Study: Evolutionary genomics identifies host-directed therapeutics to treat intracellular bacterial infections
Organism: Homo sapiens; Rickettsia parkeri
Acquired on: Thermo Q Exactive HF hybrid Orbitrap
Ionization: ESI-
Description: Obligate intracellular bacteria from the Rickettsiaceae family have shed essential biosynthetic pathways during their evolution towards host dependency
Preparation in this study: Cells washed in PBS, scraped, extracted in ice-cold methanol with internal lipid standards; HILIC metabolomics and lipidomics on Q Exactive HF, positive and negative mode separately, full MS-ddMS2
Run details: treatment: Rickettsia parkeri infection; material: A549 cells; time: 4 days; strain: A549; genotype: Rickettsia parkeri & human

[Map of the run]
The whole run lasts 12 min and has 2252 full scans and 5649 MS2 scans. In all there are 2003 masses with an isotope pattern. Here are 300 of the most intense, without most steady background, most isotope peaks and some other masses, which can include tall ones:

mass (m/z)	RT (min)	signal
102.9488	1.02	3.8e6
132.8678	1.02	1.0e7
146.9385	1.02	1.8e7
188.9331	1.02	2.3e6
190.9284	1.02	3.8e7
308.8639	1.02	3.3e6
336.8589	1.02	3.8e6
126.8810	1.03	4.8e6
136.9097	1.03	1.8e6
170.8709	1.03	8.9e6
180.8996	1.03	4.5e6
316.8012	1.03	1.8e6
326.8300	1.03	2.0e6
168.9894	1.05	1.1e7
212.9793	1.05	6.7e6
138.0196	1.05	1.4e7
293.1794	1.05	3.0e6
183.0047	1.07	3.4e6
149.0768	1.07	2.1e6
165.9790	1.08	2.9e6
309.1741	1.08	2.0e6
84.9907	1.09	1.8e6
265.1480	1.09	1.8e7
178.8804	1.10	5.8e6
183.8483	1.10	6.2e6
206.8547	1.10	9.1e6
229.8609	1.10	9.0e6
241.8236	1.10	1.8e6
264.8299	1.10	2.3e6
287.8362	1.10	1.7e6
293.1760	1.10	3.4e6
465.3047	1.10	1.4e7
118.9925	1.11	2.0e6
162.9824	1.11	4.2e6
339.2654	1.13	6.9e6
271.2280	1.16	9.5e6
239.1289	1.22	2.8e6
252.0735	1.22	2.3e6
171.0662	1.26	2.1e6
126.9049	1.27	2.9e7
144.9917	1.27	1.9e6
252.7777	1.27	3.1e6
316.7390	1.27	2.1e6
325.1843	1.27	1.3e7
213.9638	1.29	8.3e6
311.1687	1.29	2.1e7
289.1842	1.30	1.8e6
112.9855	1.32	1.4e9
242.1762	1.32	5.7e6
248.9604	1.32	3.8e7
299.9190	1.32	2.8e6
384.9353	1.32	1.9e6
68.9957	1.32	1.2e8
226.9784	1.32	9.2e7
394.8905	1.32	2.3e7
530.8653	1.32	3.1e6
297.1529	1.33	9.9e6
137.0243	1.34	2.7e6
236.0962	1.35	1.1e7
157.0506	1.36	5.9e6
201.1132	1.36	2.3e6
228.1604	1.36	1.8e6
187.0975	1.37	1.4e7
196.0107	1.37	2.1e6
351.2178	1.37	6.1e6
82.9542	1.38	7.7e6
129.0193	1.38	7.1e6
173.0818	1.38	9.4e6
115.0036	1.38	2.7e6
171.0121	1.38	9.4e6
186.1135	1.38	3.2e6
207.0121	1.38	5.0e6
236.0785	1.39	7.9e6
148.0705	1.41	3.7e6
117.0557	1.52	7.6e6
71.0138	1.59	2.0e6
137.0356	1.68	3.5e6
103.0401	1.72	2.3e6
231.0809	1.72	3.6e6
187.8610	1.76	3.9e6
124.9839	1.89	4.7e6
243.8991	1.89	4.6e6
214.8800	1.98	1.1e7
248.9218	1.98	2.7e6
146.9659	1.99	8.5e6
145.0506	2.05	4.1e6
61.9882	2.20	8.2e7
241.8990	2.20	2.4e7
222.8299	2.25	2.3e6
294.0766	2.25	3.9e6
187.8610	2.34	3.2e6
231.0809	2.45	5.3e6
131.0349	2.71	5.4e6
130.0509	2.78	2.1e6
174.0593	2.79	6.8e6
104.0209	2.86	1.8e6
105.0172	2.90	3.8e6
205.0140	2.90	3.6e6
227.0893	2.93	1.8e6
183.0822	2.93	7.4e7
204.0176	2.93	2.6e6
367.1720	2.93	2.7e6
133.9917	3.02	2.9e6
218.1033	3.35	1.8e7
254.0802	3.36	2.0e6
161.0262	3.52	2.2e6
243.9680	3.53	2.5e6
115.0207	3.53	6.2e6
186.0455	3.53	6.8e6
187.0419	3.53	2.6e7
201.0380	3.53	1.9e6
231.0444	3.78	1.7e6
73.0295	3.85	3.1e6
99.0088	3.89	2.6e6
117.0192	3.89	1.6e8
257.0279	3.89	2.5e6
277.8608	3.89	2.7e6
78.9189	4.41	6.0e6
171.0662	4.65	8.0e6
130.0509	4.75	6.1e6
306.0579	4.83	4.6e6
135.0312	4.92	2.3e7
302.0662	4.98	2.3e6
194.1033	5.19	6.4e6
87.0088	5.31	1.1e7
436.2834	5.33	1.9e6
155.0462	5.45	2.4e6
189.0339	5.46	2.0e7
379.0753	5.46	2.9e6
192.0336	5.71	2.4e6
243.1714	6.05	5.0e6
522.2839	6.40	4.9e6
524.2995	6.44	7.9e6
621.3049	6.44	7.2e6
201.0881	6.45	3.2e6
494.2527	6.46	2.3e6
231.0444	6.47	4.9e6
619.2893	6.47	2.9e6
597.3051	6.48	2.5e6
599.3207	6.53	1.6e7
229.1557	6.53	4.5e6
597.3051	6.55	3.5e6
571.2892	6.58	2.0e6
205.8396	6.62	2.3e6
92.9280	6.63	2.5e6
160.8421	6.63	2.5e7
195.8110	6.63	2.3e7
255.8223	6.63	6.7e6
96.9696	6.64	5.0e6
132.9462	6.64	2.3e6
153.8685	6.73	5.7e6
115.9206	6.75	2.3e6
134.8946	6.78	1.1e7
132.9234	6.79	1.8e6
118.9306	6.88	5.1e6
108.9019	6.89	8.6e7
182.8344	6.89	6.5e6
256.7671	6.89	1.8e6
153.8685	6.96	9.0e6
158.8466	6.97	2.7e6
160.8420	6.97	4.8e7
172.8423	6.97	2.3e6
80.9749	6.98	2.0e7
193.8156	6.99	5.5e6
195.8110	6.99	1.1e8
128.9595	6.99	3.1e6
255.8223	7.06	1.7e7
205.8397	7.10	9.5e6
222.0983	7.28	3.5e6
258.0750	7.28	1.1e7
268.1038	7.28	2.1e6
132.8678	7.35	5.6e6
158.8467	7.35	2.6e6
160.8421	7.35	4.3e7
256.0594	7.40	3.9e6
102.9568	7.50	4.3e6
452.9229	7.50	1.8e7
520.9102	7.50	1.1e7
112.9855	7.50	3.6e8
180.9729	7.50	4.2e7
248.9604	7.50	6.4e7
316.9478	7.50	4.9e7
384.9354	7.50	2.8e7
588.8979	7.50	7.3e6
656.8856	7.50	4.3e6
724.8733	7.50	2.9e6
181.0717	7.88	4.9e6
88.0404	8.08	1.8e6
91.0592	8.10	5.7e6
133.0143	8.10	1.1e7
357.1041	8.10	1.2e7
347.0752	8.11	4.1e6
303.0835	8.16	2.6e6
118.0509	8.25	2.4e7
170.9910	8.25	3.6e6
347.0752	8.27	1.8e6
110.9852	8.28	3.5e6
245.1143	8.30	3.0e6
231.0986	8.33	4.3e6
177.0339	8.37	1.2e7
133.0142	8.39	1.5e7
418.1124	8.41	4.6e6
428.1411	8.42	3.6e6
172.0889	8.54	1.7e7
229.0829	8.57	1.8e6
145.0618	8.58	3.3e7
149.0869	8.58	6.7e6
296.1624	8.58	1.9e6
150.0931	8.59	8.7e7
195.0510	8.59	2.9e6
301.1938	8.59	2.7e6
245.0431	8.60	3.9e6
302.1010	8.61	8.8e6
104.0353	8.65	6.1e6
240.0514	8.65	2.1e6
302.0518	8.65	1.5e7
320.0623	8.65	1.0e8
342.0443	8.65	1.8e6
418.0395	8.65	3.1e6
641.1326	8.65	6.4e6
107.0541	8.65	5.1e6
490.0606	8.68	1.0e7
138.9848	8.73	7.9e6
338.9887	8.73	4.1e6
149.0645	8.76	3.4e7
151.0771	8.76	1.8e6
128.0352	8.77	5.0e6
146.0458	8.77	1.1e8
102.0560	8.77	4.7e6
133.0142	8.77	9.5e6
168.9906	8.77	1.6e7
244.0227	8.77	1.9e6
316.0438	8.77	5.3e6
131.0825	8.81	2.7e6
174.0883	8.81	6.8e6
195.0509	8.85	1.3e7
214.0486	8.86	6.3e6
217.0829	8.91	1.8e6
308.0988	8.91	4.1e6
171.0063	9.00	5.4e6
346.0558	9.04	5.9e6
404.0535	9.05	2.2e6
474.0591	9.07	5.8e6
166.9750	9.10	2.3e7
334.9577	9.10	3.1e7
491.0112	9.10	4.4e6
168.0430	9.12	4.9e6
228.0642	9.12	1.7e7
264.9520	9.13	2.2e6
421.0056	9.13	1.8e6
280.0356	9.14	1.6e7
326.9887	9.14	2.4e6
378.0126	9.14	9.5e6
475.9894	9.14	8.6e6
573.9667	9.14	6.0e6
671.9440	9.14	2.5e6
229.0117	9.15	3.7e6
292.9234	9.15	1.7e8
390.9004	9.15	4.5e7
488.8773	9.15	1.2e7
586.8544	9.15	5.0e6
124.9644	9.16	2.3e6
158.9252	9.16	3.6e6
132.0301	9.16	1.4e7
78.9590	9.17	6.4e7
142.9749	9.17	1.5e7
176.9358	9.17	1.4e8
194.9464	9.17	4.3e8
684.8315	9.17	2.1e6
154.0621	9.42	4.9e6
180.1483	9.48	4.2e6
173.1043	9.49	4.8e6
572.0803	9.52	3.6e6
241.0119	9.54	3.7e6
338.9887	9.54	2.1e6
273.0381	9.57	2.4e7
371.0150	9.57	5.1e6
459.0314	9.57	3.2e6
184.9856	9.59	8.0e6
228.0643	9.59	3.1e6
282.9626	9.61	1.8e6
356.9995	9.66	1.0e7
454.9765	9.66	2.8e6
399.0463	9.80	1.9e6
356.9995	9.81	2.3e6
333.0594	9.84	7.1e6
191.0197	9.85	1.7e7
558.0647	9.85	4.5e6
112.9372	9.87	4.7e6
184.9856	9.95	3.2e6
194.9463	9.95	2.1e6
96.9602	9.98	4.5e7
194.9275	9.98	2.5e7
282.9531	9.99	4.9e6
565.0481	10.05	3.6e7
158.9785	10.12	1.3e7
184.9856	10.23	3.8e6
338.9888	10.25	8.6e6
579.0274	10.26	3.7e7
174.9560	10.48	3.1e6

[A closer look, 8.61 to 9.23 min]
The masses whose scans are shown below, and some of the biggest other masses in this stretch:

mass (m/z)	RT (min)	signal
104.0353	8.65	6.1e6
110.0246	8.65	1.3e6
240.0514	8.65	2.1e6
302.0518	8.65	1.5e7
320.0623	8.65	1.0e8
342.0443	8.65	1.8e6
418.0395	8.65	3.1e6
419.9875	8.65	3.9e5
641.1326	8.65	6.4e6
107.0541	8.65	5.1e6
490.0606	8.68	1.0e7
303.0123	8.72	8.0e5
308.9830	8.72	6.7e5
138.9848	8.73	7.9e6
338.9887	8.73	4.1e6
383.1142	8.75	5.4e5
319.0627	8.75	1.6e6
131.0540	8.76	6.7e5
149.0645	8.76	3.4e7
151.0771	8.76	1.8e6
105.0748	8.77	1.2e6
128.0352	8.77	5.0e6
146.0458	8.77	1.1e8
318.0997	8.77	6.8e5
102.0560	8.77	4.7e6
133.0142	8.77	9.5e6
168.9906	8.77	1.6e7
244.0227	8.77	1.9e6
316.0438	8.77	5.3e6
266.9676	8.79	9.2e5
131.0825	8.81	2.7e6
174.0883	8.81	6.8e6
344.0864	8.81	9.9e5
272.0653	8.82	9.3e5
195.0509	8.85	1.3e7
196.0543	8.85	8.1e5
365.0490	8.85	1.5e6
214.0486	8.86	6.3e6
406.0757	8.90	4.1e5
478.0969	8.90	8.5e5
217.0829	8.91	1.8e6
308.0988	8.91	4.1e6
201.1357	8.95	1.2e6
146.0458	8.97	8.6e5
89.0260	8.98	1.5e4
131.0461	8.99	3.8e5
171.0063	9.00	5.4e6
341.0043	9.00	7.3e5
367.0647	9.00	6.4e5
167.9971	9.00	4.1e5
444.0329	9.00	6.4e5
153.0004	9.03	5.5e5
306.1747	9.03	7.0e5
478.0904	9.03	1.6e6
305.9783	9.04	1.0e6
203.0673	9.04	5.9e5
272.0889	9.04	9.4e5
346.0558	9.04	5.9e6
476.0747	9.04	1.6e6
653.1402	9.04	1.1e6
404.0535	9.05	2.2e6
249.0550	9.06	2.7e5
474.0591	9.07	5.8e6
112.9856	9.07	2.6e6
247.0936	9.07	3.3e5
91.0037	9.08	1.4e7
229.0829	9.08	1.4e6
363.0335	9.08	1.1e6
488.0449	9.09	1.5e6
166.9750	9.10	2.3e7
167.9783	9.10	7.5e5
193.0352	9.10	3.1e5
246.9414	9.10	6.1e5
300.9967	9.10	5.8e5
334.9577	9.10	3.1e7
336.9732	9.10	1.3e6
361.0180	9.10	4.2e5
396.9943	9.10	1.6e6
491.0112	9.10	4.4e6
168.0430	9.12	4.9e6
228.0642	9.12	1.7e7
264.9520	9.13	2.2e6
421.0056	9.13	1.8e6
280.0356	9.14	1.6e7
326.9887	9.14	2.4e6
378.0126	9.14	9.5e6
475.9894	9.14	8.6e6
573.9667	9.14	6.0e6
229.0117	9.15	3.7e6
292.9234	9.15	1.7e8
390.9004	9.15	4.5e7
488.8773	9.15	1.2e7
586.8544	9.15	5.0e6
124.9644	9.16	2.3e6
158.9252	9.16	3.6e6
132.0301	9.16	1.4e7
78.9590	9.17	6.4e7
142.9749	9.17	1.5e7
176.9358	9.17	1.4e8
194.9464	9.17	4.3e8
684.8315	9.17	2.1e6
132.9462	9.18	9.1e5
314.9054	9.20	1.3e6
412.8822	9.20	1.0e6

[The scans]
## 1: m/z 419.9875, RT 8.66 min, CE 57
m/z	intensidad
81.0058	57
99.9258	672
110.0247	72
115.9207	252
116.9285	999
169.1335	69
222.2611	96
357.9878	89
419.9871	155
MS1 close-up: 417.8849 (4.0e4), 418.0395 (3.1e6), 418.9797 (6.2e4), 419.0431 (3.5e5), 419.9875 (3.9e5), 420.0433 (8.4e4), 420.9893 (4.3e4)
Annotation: Reads as inorganic or metal-containing ion. Confidence 0.80.

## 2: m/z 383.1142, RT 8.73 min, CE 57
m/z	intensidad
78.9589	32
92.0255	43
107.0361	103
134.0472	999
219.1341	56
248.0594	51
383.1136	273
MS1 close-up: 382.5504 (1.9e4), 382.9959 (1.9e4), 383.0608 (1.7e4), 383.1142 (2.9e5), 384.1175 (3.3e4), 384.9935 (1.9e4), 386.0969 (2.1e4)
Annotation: [M-H]- of C14H20N6O5S, probably S-adenosylhomocysteine, Nc1ncnc2c1ncn2C1OC(CSCCC(N)C(=O)O)C(O)C1O. Confidence 0.72. Class: 5'-deoxyribonucleosides.
Peak assignments:
m/z 383.1136 precursor
m/z 248.0594 C9H14NO5S- from *C1OC(CSCCC(N)C(=O)O)C(O)C1O
m/z 134.0472 C5H4N5- deprotonated adenine
m/z 107.0361 C4H3N4-
m/z 92.0255 C4H2N3-
Ranked candidates for C14H20N6O5S [M-H]-:
S-adenosylhomocysteine, Nc1ncnc2c1ncn2C1OC(CSCCC(N)C(=O)O)C(O)C1O (0.72)
not listed (0.28)

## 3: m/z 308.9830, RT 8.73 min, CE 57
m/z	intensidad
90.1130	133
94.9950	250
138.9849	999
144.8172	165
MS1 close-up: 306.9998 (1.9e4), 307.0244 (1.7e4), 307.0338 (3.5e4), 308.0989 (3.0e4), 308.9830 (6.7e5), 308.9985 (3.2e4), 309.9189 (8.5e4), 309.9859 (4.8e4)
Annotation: Reads as inorganic or metal-containing ion. Confidence 0.65.

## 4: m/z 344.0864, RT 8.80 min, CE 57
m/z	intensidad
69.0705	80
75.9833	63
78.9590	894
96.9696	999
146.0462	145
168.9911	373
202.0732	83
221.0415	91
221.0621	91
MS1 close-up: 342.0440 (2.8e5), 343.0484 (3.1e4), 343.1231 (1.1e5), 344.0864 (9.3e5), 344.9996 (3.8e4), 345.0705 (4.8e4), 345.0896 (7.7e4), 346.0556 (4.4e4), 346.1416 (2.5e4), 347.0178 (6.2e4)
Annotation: Tentative formulas, best first: C9H19N3O9P- 0.29.

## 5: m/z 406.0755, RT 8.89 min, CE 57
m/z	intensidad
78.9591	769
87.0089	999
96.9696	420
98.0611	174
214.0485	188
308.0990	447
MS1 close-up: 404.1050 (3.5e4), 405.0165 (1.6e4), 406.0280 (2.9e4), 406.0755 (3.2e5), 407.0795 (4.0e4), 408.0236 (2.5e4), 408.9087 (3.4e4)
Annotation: Ion formula probably C11H21NO13P-. Confidence 0.83.
Peak assignments:
m/z 308.0990 C11H18NO9- (loss of H3PO4)
m/z 214.0485 C5H13NO6P-
m/z 98.0611 C5H8NO-
m/z 96.9696 H2O4P-
m/z 87.0089 C3H3O3-
m/z 78.9591 O3P-

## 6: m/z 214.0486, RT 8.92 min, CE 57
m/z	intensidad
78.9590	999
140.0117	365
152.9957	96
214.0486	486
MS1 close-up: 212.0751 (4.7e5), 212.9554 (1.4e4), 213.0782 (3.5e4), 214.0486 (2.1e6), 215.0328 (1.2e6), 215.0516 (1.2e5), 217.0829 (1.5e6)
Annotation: Composition C5H13NO6P-; not identified further. Confidence 1.00.
Peak assignments:
m/z 214.0486 precursor
m/z 152.9957 C3H6O5P- (loss of C2H7NO)
m/z 140.0117 C2H7NO4P- (loss of C3H6O2)
m/z 78.9590 O3P-

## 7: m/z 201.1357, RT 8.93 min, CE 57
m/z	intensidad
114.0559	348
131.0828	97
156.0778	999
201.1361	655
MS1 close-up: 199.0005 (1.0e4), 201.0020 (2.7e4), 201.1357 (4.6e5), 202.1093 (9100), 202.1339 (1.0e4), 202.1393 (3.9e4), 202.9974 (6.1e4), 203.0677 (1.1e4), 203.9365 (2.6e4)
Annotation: C8H17N4O2-; most likely C8H18N4O2 as [M-H]-. No structure assigned. Confidence 1.00.
Peak assignments:
m/z 201.1361 precursor
m/z 156.0778 C6H10N3O2- (loss of C2H7N)
m/z 131.0828 C5H11N2O2- (loss of C3H6N2)
m/z 114.0559 C5H8NO2- (loss of C3H9N3)
Ranked candidates for C8H18N4O2 [M-H]-:
N,N-dimethylarginine, [H]N=C(NCCCC(N)C(=O)O)N(C)C (0.14)
not listed (0.86)

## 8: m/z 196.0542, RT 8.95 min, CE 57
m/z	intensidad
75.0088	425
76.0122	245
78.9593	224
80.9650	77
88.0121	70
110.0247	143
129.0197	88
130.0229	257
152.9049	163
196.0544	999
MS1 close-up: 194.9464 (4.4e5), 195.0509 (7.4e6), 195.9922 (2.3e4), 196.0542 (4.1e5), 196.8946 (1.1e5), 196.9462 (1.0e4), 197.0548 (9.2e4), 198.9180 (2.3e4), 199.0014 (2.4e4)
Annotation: Composition C6H11O7-; not identified further. What was isolated is the M+1 isotope of that ion.

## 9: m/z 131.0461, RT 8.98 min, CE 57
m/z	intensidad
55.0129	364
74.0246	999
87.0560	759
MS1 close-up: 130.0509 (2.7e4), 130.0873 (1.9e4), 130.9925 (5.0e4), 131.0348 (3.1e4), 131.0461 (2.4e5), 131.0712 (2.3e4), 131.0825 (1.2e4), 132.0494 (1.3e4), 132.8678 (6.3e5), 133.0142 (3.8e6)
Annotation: C4H7N2O3-; most likely C4H8N2O3 as [M-H]-. No structure assigned. Confidence 0.93.
Peak assignments:
m/z 87.0560 C3H7N2O- (loss of CO2)
m/z 74.0246 C2H4NO2- (loss of C2H3NO)
Ranked candidates for C4H8N2O3 [M-H]-:
Glycyl-glycine, NCC(=O)NCC(=O)O (0.44)
2-(2-aminoethylamino)-2-oxoacetic acid, NCCNC(=O)C(=O)O (0.04)
not listed (0.52)

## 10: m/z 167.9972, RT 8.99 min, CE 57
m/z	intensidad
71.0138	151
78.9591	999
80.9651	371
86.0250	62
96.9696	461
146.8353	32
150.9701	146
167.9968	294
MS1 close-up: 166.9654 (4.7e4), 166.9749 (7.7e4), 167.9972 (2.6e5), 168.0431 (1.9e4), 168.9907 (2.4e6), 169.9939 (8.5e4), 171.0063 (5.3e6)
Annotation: cysteic acid, NC(CS(=O)(=O)O)C(=O)O; C3H7NO5S, [M-H]-. No standard was run. Some main peaks are unassigned, so the spectrum may be mixed.

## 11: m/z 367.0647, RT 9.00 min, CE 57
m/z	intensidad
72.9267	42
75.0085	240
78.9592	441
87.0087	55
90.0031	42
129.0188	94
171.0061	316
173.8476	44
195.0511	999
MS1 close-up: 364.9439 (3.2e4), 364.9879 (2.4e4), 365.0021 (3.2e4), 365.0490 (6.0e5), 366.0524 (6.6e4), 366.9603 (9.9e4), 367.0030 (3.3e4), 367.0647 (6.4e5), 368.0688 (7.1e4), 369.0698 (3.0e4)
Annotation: Ion formula probably C9H20O13P-. This ion alone may not settle the call. Confidence 0.79.
Peak assignments:
m/z 195.0511 C6H11O7-
m/z 171.0061 C3H8O6P-
m/z 129.0188 C5H5O4-
m/z 87.0087 C3H3O3-
m/z 78.9592 O3P-
m/z 75.0085 C2H3O3-

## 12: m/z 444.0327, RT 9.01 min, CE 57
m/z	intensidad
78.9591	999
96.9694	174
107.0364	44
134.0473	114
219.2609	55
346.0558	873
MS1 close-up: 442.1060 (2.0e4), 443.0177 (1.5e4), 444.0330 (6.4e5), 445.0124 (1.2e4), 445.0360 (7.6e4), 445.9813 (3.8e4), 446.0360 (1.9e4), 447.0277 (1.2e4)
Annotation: C10H16N5O11P2-; most likely C10H17N5O11P2 as [M-H]-. No structure assigned. Confidence 0.72.
Peak assignments:
m/z 346.0558 C10H13N5O7P- (loss of H3PO4)
m/z 134.0473 C5H4N5-
m/z 107.0364 C4H3N4-
m/z 96.9694 H2O4P-
m/z 78.9591 O3P-
Ranked candidates for C10H17N5O11P2 [M-H]-:
Nc1ncnc2c1NC(O)N2C1OC(COP(=O)(O)OP(=O)(O)O)C(O)C1O (0.12)
NC1=NC(OP(=O)(O)O)c2ncn(C3OC(COP(=O)(O)O)C(O)C3O)c2N1 (in silico) (0.09)
N=C1Nc2c(ncn2C2OC(COP(=O)(O)OP(=O)(O)O)C(O)C2O)C(O)N1 (0.08)
not listed (0.71)

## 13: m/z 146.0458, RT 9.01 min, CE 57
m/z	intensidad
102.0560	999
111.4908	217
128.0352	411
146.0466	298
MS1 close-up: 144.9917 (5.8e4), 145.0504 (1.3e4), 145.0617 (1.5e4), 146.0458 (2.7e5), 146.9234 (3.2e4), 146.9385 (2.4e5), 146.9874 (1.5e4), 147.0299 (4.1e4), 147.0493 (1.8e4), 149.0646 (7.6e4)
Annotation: glutamic acid, NC(CCC(=O)O)C(=O)O; C5H9NO4, [M-H]-. No standard was run. Confidence 0.96.
Peak assignments:
m/z 146.0466 precursor
m/z 128.0352 C5H6NO3- (loss of H2O)
m/z 102.0560 C4H8NO2- (loss of CO2)
Ranked candidates for C5H9NO4 [M-H]-:
glutamic acid, NC(CCC(=O)O)C(=O)O (0.96)
not listed (0.04)

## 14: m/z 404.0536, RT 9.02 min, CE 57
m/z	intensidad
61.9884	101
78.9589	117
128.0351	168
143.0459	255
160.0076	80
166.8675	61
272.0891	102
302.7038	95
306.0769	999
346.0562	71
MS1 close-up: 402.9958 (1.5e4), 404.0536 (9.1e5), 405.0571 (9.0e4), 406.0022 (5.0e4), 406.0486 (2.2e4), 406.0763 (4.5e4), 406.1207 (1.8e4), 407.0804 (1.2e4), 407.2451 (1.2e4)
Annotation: Mass differences fit H3PO4 to 306.0769. Tentative formulas, best first: C10H19N3O10PS- 0.25.

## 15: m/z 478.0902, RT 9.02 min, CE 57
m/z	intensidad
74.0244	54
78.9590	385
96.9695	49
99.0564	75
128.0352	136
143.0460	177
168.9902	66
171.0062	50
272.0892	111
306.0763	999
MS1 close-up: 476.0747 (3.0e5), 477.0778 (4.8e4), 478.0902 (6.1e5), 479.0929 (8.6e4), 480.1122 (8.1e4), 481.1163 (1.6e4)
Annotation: No confident match or formula.

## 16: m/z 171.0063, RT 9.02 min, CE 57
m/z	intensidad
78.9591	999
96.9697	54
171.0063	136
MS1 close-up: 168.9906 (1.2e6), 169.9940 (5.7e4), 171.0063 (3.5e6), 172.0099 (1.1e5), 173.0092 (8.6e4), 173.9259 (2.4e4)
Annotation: Tentatively Glycerol 3-phosphate, O=P(O)(O)OCC(O)CO (C3H9O6P, [M-H]-). Confidence 0.53.
Peak assignments:
m/z 171.0063 precursor
m/z 96.9697 H2O4P- (loss of C3H6O2)
m/z 78.9591 O3P- (loss of C3H8O3)
Ranked candidates for C3H9O6P [M-H]-:
Glycerol 3-phosphate, O=P(O)(O)OCC(O)CO (0.53)
Glycerol 2-phosphate, O=P(O)(O)OC(CO)CO (0.23)
not listed (0.24)

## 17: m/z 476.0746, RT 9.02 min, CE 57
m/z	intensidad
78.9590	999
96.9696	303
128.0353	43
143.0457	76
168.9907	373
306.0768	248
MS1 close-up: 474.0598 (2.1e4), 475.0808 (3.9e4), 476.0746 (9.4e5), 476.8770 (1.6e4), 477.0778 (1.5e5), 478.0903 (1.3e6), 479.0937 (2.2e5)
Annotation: Tentative formulas, best first: C13H23N3O12PS- 0.16.

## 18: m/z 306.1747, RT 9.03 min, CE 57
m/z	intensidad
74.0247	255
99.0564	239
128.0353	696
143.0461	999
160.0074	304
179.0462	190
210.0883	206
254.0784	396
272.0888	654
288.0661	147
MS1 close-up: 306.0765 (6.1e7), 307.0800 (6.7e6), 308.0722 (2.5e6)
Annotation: No annotation. The spectrum may be mixed.

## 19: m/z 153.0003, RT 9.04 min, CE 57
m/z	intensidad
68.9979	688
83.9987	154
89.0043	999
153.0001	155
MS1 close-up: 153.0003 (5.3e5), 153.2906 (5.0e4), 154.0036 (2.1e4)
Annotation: C4H3F2O4-; most likely C4H4F2O4 as [M-H]-. No structure assigned. Confidence 0.88.
Peak assignments:
m/z 153.0001 precursor
m/z 89.0043 C3H2FO2- (loss of CHFO2)
m/z 68.9979 C3HO2- (loss of CH2F2O2)
Ranked candidates for C4H4F2O4 [M-H]-:
2,2-difluorobutanedioic acid, O=C(O)CC(F)(F)C(=O)O (0.33)
3-fluoro-4-fluorooxy-4-oxobutanoic acid, O=C(O)CC(F)C(=O)OF (0.04)
not listed (0.63)

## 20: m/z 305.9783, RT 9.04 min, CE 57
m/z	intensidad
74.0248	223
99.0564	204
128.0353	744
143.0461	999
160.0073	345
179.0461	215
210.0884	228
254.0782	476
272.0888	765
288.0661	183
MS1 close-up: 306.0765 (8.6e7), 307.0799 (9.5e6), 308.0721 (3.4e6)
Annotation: Unassigned. The spectrum may be mixed.

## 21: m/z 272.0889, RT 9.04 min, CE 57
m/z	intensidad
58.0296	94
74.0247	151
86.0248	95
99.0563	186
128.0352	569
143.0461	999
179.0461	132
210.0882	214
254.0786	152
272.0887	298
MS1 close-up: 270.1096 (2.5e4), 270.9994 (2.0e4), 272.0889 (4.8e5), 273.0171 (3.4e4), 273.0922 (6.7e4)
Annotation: Composition C10H14N3O6-; not identified further. Confidence 1.00.
Peak assignments:
m/z 272.0887 precursor
m/z 254.0786 C10H12N3O5- (loss of H2O)
m/z 210.0882 C9H12N3O3- (loss of CH2O3)
m/z 179.0461 C8H7N2O3- (loss of C2H7NO3)
m/z 143.0461 C5H7N2O3-
m/z 128.0352 C5H6NO3-
m/z 99.0563 C4H7N2O-
m/z 86.0248 C3H4NO2-
m/z 74.0247 C2H4NO2-
m/z 58.0296 C2H4NO-

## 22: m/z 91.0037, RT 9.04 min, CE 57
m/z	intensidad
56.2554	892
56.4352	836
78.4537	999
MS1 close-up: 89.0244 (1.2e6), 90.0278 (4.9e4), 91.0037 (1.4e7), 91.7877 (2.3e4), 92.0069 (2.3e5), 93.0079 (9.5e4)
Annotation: Ion formula probably C2H3O4-. This scan alone may not settle the call. Some main peaks are unassigned, so the spectrum may be mixed.

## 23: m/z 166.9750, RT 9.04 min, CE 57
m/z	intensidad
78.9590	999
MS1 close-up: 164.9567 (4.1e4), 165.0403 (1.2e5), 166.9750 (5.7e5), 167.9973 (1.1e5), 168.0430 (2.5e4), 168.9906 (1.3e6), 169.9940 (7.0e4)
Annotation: Composition C3H4O6P-; not identified further. Possibly formed in the source. Confidence 0.96.
Peak assignments:
m/z 78.9590 O3P- (loss of C3H4O3)

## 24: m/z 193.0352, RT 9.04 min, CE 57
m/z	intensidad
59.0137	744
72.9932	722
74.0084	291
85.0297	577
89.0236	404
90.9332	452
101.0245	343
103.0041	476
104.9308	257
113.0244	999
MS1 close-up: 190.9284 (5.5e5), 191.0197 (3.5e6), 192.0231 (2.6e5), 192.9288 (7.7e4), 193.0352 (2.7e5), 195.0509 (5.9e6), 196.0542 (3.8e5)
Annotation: Composition C6H9O7-; not identified further. Confidence 1.00. Class: Organooxygen compounds.
Peak assignments:
m/z 113.0244 C5H5O3- (loss of CH4O4)
m/z 103.0041 C3H3O4- (loss of C3H6O3)
m/z 101.0245 C4H5O3- (loss of C2H4O4)
m/z 89.0236 C3H5O3-
m/z 85.0297 C4H5O2-
m/z 72.9932 C2HO3-
m/z 59.0137 C2H3O2-

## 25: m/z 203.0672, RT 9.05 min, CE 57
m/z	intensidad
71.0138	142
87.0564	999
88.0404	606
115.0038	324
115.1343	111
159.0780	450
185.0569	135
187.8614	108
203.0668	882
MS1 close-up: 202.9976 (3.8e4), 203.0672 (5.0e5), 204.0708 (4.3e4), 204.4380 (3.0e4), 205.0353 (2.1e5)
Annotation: Composition C7H11N2O5-; not identified further. Confidence 1.00. Class: Carboxylic acids and derivatives.
Peak assignments:
m/z 203.0668 precursor
m/z 185.0569 C7H9N2O4- (loss of H2O)
m/z 159.0780 C6H11N2O3- (loss of CO2)
m/z 115.0038 C4H3O4- (loss of C3H8N2O)
m/z 88.0404 C3H6NO2-
m/z 87.0564 C3H7N2O-
m/z 71.0138 C3H3O2-

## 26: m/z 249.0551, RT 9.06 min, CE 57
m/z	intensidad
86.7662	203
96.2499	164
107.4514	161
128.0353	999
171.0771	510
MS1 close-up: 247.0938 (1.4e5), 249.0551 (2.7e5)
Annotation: [M-H]- of C8H14N2O5S, probably gamma-Glutamylcysteine, NC(CCC(=O)NC(CS)C(=O)O)C(=O)O. Confidence 0.80. Class: Carboxylic acids and derivatives.
Peak assignments:
m/z 171.0771 C7H11N2O3- (loss of CH2O2S)
m/z 128.0353 C5H6NO3- from *C(=O)CCC(N)C(=O)O
Ranked candidates for C8H14N2O5S [M-H]-:
gamma-Glutamylcysteine, NC(CCC(=O)NC(CS)C(=O)O)C(=O)O (0.80)
not listed (0.20)

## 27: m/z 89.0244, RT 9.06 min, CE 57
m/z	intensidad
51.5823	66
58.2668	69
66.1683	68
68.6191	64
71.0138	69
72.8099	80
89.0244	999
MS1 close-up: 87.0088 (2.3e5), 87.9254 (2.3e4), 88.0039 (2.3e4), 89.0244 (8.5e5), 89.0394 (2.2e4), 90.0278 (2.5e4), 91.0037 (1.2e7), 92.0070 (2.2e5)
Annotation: Composition C3H5O3-; not identified further. This scan alone may not settle the call.

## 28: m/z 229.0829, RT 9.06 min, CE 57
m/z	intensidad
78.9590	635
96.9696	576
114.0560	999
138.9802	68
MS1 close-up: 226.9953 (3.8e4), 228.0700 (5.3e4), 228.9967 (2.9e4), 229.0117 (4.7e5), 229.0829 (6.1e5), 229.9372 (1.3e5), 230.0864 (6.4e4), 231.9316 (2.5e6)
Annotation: Ion formula probably C9H13N2O5-. Some main peaks are unassigned, so the spectrum may be mixed.

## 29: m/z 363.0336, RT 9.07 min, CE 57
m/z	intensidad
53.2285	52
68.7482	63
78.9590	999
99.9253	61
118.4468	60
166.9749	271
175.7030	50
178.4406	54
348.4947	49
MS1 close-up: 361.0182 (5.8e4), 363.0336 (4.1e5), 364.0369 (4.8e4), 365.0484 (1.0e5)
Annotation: Composition C9H16O13P-; not identified further. This scan alone may not settle the call. Confidence 0.90.
Peak assignments:
m/z 166.9749 C3H4O6P-
m/z 78.9590 O3P-
Ranked candidates for C8H15O11P [M+HCOO]-:
3-deoxy-8-O-phosphono-manno-oct-2-ulosonic acid, O=C(O)C(=O)CC(O)C(O)C(O)C(O)COP(=O)(O)O (0.21)
not listed (0.79)

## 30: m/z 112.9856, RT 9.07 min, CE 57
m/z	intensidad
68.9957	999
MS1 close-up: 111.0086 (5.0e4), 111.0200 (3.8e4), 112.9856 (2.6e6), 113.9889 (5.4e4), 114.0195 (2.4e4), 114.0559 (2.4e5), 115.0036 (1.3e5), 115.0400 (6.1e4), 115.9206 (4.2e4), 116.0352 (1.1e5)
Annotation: C2F3O2-; most likely C2HF3O2 as [M-H]-. No structure assigned. This scan alone may not settle the call. Confidence 0.91.
Peak assignments:
m/z 68.9957 CF3- (loss of CO2)
Ranked candidates for C2HF3O2 [M-H]-:
Trifluoroacetic acid, O=C(O)C(F)(F)F (0.47)
2,2-difluoro-2-hydroxyacetyl fluoride, O=C(F)C(O)(F)F (0.08)
difluoromethyl carbonofluoridate, O=C(F)OC(F)F (0.04)
not listed (0.41)

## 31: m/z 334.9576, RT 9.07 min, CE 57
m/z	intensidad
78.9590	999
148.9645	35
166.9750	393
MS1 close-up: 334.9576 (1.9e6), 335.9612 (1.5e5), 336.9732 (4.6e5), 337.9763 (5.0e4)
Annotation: Ion formula probably C6H9O12P2-. Confidence 0.86.
Peak assignments:
m/z 166.9750 C3H4O6P-
m/z 78.9590 O3P-

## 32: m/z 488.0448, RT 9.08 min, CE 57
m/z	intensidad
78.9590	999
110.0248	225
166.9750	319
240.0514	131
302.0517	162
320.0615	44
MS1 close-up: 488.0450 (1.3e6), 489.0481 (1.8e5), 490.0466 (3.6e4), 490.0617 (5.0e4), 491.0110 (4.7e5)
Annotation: Ion formula probably C14H19NO16P-. Confidence 0.53.
Peak assignments:
m/z 320.0615 C11H14NO10-
m/z 302.0517 C11H12NO9-
m/z 240.0514 C10H10NO6-
m/z 166.9750 C3H4O6P-
m/z 110.0248 C5H4NO2-
m/z 78.9590 O3P-

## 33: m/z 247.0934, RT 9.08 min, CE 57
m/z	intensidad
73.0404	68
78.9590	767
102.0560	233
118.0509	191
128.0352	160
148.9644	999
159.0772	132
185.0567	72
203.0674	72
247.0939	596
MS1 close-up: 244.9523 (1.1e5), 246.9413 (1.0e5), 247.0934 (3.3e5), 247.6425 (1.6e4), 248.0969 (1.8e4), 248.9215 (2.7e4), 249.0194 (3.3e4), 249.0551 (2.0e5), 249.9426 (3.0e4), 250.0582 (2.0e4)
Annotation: Composition C9H15N2O6-; not identified further. Some main peaks are unassigned, so the spectrum may be mixed.

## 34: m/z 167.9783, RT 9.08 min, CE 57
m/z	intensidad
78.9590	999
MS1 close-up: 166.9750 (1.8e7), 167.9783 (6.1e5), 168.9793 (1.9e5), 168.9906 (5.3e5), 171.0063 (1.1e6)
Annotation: Reads as inorganic or metal-containing ion. Confidence 0.80.

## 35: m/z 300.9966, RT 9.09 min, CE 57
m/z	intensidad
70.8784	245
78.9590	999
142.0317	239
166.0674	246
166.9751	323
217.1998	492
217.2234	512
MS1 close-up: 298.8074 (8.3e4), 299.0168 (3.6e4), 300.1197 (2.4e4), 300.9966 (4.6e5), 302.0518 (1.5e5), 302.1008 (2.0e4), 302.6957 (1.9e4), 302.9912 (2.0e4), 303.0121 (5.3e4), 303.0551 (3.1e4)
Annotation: Ion formula probably C7H10O11P-. Some main peaks are unassigned, so the spectrum may be mixed.

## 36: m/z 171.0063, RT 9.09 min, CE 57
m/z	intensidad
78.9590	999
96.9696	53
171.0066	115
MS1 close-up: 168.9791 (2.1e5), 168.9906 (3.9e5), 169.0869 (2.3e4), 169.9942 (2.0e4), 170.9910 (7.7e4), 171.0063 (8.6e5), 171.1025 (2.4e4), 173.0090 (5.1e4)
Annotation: Tentatively Glycerol 3-phosphate, O=P(O)(O)OCC(O)CO (C3H9O6P, [M-H]-). Confidence 0.53.
Peak assignments:
m/z 171.0066 precursor
m/z 96.9696 H2O4P- (loss of C3H6O2)
m/z 78.9590 O3P- (loss of C3H8O3)
Ranked candidates for C3H9O6P [M-H]-:
Glycerol 3-phosphate, O=P(O)(O)OCC(O)CO (0.53)
Glycerol 2-phosphate, O=P(O)(O)OC(CO)CO (0.23)
not listed (0.24)

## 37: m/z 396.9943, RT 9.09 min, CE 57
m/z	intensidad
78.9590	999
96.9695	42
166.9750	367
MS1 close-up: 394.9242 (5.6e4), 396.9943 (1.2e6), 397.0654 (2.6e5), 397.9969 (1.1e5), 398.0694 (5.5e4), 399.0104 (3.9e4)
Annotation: Reads as inorganic or metal-containing ion. Confidence 0.80.

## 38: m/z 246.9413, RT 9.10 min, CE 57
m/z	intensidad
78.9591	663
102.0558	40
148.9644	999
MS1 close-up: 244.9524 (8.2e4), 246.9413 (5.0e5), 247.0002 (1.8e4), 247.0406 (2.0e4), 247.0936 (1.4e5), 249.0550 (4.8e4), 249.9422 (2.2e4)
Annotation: C3H5O9P2-; most likely C3H6O9P2 as [M-H]-. No structure assigned. Confidence 0.98.
Peak assignments:
m/z 148.9644 C3H2O5P- (loss of H3PO4)
m/z 78.9591 O3P-
Ranked candidates for C3H6O9P2 [M-H]-:
2-[hydroxy(phosphonooxy)phosphoryl]oxyprop-2-enoic acid, C=C(OP(=O)(O)OP(=O)(O)O)C(=O)O (0.22)
cDPG, O=C(O)C1COP(=O)(O)OP(=O)(O)O1 (0.04)
not listed (0.74)

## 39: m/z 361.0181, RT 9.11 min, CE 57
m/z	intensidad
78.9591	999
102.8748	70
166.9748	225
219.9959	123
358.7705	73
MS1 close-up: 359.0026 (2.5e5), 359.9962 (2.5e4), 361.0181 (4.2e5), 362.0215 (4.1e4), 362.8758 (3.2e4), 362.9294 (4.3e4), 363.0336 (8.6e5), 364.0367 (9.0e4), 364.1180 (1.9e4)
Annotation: Ion formula probably C9H14O13P-. Confidence 0.65.
Peak assignments:
m/z 166.9748 C3H4O6P-
m/z 78.9591 O3P-

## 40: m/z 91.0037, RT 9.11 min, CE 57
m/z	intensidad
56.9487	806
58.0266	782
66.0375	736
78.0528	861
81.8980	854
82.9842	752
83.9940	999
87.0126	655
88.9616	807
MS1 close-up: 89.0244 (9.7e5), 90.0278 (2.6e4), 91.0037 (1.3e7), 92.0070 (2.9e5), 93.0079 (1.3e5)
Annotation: Ion formula probably C2H3O4-. Some main peaks are unassigned, so the spectrum may be mixed.

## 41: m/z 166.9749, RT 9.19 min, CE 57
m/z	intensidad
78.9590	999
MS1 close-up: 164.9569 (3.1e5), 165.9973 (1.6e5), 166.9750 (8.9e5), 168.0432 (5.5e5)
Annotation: Appears at about the same time as scan 31, which has this ion among its fragments, so it may be a piece broken off in the ion source. Without that clue: Composition C3H4O6P-; not identified further. Possibly formed in the source. Confidence 0.98.
Peak assignments:
m/z 78.9590 O3P- (loss of C3H4O3)

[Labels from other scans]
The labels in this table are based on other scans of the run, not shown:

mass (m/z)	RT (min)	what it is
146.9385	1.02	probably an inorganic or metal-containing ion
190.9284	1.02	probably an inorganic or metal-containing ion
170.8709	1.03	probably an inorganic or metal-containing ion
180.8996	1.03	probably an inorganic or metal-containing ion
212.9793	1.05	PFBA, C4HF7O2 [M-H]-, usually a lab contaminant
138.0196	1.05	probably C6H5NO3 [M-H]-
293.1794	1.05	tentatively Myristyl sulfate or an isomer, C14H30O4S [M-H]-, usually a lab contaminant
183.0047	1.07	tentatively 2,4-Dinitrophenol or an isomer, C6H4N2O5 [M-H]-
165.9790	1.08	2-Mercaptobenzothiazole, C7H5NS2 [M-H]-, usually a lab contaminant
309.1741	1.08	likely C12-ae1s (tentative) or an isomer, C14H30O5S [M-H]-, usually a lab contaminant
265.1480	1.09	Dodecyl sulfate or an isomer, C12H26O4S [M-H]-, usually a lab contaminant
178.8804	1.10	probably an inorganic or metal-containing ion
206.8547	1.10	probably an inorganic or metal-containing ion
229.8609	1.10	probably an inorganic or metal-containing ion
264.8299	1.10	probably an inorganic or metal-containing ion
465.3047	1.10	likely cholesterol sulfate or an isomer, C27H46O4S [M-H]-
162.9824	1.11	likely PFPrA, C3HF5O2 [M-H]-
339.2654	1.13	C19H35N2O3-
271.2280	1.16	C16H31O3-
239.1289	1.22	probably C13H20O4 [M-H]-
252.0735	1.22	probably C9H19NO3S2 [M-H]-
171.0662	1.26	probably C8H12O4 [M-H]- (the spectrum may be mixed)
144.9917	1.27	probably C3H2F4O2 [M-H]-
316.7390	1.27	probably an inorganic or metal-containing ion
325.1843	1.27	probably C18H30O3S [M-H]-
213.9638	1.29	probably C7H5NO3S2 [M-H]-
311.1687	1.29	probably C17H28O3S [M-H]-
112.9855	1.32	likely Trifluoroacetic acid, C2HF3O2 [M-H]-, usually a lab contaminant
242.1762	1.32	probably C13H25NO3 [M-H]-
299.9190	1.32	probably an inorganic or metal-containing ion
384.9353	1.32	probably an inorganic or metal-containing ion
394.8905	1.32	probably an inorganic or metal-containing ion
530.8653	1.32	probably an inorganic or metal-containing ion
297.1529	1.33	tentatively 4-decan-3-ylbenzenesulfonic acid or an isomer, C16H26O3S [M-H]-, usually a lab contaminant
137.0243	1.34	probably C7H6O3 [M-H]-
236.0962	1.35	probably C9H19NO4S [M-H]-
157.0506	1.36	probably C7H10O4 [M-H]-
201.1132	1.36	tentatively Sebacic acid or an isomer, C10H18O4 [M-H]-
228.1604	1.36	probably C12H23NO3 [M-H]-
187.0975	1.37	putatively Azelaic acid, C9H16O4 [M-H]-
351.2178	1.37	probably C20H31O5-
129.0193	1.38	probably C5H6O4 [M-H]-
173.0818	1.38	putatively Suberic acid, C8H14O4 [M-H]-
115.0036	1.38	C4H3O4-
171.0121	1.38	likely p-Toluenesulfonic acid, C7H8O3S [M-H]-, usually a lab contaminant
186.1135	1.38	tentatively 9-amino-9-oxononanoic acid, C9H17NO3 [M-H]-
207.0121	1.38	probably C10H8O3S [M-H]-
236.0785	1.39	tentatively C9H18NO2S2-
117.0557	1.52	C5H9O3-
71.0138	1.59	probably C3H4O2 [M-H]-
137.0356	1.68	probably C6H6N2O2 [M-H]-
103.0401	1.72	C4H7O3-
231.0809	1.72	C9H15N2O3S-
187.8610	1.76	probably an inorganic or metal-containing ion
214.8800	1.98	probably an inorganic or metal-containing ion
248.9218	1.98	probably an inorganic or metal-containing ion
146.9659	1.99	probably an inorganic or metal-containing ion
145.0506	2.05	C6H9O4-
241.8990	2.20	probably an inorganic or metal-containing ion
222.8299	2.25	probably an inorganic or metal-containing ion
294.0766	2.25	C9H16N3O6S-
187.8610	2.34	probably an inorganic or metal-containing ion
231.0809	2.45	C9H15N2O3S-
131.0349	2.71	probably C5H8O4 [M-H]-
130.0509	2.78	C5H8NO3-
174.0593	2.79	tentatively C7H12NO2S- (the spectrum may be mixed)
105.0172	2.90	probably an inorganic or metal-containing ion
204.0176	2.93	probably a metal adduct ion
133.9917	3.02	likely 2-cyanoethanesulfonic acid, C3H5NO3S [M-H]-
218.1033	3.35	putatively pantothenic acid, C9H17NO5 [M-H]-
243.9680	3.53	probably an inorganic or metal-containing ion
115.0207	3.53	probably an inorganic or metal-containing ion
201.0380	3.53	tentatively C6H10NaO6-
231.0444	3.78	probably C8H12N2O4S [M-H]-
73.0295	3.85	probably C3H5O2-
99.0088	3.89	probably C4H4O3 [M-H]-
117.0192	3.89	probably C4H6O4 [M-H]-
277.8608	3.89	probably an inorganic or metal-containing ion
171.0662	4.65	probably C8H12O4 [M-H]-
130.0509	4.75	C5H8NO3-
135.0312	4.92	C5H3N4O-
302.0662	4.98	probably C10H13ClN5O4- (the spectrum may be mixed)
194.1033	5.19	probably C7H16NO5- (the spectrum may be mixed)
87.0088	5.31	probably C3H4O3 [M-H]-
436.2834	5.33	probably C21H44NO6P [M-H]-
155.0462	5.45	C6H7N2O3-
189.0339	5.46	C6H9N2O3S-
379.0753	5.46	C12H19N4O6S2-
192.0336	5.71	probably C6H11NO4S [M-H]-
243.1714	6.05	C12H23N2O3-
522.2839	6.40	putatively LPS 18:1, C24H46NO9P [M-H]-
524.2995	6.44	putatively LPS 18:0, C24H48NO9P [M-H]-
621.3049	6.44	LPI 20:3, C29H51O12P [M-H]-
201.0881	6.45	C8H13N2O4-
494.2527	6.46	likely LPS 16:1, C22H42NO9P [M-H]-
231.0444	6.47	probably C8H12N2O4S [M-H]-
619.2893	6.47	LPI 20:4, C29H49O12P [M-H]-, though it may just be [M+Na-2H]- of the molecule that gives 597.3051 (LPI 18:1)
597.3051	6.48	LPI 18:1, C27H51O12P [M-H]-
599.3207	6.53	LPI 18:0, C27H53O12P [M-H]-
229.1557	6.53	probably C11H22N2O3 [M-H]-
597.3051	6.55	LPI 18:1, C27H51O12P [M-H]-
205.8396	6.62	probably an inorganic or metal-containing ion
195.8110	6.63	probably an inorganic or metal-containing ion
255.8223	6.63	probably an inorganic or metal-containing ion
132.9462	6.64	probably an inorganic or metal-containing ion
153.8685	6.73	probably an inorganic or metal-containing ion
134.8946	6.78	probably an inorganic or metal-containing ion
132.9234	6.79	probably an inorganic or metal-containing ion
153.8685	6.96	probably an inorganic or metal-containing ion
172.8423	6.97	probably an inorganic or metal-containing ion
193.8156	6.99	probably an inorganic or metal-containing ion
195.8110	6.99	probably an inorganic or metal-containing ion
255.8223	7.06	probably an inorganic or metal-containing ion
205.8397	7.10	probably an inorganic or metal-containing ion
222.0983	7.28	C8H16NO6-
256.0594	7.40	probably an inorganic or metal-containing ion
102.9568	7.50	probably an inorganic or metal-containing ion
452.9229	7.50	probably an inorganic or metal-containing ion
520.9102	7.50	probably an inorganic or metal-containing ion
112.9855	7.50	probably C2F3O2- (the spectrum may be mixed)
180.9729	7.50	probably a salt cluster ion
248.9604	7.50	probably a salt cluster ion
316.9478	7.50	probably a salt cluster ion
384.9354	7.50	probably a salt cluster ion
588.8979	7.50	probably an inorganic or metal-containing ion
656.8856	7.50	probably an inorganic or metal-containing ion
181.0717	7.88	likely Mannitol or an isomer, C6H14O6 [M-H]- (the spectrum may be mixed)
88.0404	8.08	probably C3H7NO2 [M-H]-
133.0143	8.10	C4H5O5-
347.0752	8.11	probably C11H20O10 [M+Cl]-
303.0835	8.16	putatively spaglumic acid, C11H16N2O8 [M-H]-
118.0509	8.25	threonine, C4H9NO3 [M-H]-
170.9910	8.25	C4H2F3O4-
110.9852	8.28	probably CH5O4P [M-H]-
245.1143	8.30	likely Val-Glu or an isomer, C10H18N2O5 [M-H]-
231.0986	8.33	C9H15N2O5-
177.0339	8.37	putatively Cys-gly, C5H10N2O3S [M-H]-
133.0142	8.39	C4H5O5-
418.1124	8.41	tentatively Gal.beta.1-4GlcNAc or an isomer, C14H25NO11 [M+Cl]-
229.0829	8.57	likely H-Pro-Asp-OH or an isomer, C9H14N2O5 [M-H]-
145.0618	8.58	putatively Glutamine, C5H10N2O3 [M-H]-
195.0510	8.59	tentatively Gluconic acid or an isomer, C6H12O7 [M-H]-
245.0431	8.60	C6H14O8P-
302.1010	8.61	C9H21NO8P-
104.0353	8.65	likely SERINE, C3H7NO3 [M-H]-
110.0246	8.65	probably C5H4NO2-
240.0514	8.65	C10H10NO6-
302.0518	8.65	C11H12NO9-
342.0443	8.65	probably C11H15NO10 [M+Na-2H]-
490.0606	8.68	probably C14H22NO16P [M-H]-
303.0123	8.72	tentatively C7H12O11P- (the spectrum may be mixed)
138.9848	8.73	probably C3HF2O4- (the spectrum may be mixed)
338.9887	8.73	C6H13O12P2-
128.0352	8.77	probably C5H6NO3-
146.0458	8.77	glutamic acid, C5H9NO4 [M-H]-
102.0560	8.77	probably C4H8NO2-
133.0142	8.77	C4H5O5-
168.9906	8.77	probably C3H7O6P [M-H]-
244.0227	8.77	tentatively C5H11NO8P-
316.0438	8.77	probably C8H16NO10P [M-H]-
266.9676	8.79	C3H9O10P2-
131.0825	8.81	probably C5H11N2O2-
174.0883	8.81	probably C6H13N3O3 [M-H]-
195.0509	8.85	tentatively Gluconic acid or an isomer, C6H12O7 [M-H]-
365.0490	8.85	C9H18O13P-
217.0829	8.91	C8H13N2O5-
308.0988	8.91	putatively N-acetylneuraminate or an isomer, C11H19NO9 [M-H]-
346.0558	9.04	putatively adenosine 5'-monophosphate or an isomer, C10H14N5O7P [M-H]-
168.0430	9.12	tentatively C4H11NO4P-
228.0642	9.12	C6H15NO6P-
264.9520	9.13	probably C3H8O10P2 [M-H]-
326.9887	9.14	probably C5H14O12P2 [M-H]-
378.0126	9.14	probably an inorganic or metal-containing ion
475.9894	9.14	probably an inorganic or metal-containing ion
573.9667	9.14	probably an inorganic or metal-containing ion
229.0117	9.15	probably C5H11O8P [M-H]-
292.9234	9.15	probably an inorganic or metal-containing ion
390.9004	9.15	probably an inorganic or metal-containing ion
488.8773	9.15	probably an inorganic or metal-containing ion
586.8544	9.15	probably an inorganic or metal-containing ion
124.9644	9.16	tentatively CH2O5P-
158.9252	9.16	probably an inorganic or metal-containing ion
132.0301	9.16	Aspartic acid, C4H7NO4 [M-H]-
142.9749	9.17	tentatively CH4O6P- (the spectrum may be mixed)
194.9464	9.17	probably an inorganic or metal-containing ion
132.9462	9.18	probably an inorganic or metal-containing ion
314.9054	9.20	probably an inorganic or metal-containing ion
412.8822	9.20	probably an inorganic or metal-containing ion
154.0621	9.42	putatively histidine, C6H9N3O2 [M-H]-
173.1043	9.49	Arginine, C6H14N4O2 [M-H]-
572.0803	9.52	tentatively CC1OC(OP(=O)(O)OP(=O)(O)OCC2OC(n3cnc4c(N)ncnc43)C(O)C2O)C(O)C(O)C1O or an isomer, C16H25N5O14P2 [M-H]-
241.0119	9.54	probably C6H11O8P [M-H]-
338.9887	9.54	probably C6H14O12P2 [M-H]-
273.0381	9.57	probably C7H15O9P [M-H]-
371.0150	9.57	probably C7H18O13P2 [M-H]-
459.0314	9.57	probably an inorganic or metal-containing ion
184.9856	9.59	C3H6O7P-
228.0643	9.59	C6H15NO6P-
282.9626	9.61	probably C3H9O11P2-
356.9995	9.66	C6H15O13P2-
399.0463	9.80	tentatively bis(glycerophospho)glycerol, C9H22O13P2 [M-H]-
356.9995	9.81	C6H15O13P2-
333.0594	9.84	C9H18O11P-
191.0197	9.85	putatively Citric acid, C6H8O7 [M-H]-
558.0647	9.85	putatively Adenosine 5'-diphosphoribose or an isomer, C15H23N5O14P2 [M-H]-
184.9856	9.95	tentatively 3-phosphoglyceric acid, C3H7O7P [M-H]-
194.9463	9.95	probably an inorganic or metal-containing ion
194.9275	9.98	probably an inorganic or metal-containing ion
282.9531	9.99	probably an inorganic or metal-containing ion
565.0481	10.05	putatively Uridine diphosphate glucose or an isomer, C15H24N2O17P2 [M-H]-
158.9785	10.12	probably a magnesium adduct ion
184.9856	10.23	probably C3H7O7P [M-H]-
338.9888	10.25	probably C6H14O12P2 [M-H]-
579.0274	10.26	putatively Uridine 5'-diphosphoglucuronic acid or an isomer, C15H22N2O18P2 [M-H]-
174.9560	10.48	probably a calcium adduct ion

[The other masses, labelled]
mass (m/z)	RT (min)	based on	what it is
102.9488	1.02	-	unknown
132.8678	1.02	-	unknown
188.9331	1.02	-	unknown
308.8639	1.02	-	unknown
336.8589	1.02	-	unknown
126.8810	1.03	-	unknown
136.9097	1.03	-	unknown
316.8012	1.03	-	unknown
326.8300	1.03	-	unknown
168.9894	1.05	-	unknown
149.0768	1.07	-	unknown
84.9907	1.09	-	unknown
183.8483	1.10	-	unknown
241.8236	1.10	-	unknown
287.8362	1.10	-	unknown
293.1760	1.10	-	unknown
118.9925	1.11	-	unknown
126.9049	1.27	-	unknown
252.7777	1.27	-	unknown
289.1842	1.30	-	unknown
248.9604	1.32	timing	probably [2M+Na-2H]- of the molecule that gives 112.9855 (likely Trifluoroacetic acid), usually a lab contaminant
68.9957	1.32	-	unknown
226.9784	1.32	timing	probably [2M-H]- of the molecule that gives 112.9855 (likely Trifluoroacetic acid), usually a lab contaminant
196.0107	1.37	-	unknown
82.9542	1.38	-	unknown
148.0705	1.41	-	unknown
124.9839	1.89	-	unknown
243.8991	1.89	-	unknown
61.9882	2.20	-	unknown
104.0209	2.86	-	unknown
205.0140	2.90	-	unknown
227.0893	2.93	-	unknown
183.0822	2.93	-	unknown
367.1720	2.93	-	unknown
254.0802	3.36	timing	probably [M+Cl]- of the molecule that gives 218.1033 (putatively pantothenic acid)
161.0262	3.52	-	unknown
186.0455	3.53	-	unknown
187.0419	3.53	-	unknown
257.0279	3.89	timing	probably [2M+Na-2H]- of the molecule that gives 117.0192 (C4H6O4)
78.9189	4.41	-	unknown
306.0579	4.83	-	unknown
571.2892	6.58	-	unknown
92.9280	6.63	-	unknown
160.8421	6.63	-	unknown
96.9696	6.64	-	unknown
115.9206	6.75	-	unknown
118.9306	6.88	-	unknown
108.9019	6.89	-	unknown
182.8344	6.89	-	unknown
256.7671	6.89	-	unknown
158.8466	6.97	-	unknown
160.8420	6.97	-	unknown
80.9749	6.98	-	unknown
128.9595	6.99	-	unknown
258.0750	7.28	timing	probably [M+Cl]- of the molecule that gives 222.0983 (C8H17NO6)
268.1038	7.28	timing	probably [M+HCOO]- of the molecule that gives 222.0983 (C8H17NO6)
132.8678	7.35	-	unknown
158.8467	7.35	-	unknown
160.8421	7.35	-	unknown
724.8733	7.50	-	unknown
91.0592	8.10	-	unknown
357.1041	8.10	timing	probably [M+HCOO]- of the molecule that gives 347.0752 (C11H20O10)
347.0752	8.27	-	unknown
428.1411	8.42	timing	probably [M+HCOO]- of the molecule that gives 418.1124 (tentatively Gal.beta.1-4GlcNAc or an isomer)
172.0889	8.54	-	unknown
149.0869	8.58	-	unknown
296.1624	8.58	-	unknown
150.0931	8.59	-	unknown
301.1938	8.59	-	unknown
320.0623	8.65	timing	probably [M-H]- of the molecule that gives 342.0443 (C11H15NO10)
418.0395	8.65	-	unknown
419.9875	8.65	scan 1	probably an inorganic or metal-containing ion
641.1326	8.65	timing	probably [2M-H]- of the molecule that gives 342.0443 (C11H15NO10)
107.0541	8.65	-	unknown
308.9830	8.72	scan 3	probably an inorganic or metal-containing ion
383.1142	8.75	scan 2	likely S-adenosylhomocysteine, C14H20N6O5S [M-H]-
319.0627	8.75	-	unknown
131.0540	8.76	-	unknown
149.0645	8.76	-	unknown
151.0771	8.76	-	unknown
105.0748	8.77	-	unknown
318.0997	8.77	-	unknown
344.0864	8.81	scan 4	unknown
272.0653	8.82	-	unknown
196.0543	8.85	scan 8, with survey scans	probably an isotope peak of 195.0509
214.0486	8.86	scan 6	C5H13NO6P-
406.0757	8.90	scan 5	tentatively C11H21NO13P-
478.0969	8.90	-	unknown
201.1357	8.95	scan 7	probably C8H18N4O2 [M-H]-
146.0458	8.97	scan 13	glutamic acid, C5H9NO4 [M-H]-
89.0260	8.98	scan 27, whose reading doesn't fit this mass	unknown
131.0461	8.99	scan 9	probably C4H8N2O3 [M-H]-
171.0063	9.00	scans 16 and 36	tentatively Glycerol 3-phosphate, C3H9O6P [M-H]-
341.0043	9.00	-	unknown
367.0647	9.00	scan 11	tentatively C9H20O13P-
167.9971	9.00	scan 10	likely cysteic acid, C3H7NO5S [M-H]- (the spectrum may be mixed)
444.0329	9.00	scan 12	probably C10H17N5O11P2 [M-H]-
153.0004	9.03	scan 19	probably C4H4F2O4 [M-H]-
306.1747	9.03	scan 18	unknown
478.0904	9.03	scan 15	unknown
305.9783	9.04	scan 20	unknown
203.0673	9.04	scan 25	C7H11N2O5-
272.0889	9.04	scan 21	C10H14N3O6-
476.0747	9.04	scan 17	unknown
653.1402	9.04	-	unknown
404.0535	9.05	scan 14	unknown
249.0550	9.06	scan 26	likely gamma-Glutamylcysteine, C8H14N2O5S [M-H]-
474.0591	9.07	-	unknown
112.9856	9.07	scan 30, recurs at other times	probably C2HF3O2 [M-H]- (perhaps background, or a peak's tail)
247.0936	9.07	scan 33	probably C9H15N2O6- (the spectrum may be mixed)
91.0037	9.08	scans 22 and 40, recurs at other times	tentatively C2H3O4- (the spectrum may be mixed) (perhaps background, or a peak's tail)
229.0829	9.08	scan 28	tentatively C9H13N2O5- (the spectrum may be mixed)
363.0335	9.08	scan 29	probably C9H16O13P-
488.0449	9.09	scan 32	tentatively C14H19NO16P-
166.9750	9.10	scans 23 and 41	probably C3H4O6P-
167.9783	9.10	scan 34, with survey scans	probably an isotope peak of 166.9750
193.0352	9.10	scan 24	C6H9O7-
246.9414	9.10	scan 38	probably C3H6O9P2 [M-H]-
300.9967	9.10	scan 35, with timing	probably [M-H]- of the molecule that gives 361.0180 (tentatively C7H11O11P)
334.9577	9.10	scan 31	tentatively C6H9O12P2-
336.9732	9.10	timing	probably [M+Cl]- of the molecule that gives 361.0180 (tentatively C7H11O11P)
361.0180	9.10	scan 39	tentatively C9H14O13P-, which with 300.9967 and 336.9732 fits [M+CH3COO]- of C7H11O11P
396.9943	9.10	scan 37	probably an inorganic or metal-containing ion
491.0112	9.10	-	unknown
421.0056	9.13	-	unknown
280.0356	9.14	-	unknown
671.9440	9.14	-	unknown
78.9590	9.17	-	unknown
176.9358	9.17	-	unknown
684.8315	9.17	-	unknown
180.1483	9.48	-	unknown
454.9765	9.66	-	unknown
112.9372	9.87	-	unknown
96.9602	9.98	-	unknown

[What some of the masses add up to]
- At 1.32 min, 3 masses probably come from one molecule, likely Trifluoroacetic acid (C2HF3O2), usually a lab contaminant: 112.9855 [M-H]-, 226.9784 [2M-H]- and 248.9604 [2M+Na-2H]-.
- At 3.35 min, 2 masses probably come from one molecule, putatively pantothenic acid (C9H17NO5): 218.1033 [M-H]- and 254.0802 [M+Cl]-.
- At 3.89 min, 2 masses probably come from one molecule, C4H6O4: 117.0192 [M-H]- and 257.0279 [2M+Na-2H]-.
- At 7.28 min, 3 masses probably come from one molecule, C8H17NO6: 222.0983 [M-H]-, 268.1038 [M+HCOO]- and 258.0750 [M+Cl]-.
- At 8.11 min, 2 masses probably come from one molecule, C11H20O10: 347.0752 [M+Cl]- and 357.1041 [M+HCOO]-.
- At 8.41 min, 2 masses probably come from one molecule, tentatively Gal.beta.1-4GlcNAc or an isomer (C14H25NO11): 418.1124 [M+Cl]- and 428.1411 [M+HCOO]-.
- At 8.65 min, 3 masses probably come from one molecule, C11H15NO10: 342.0443 [M+Na-2H]-, 320.0623 [M-H]- and 641.1326 [2M-H]-.
- At 9.10 min, 3 masses probably come from one molecule, C7H11O11P: 361.0180 [M+CH3COO]-, 300.9967 [M-H]- and 336.9732 [M+Cl]-.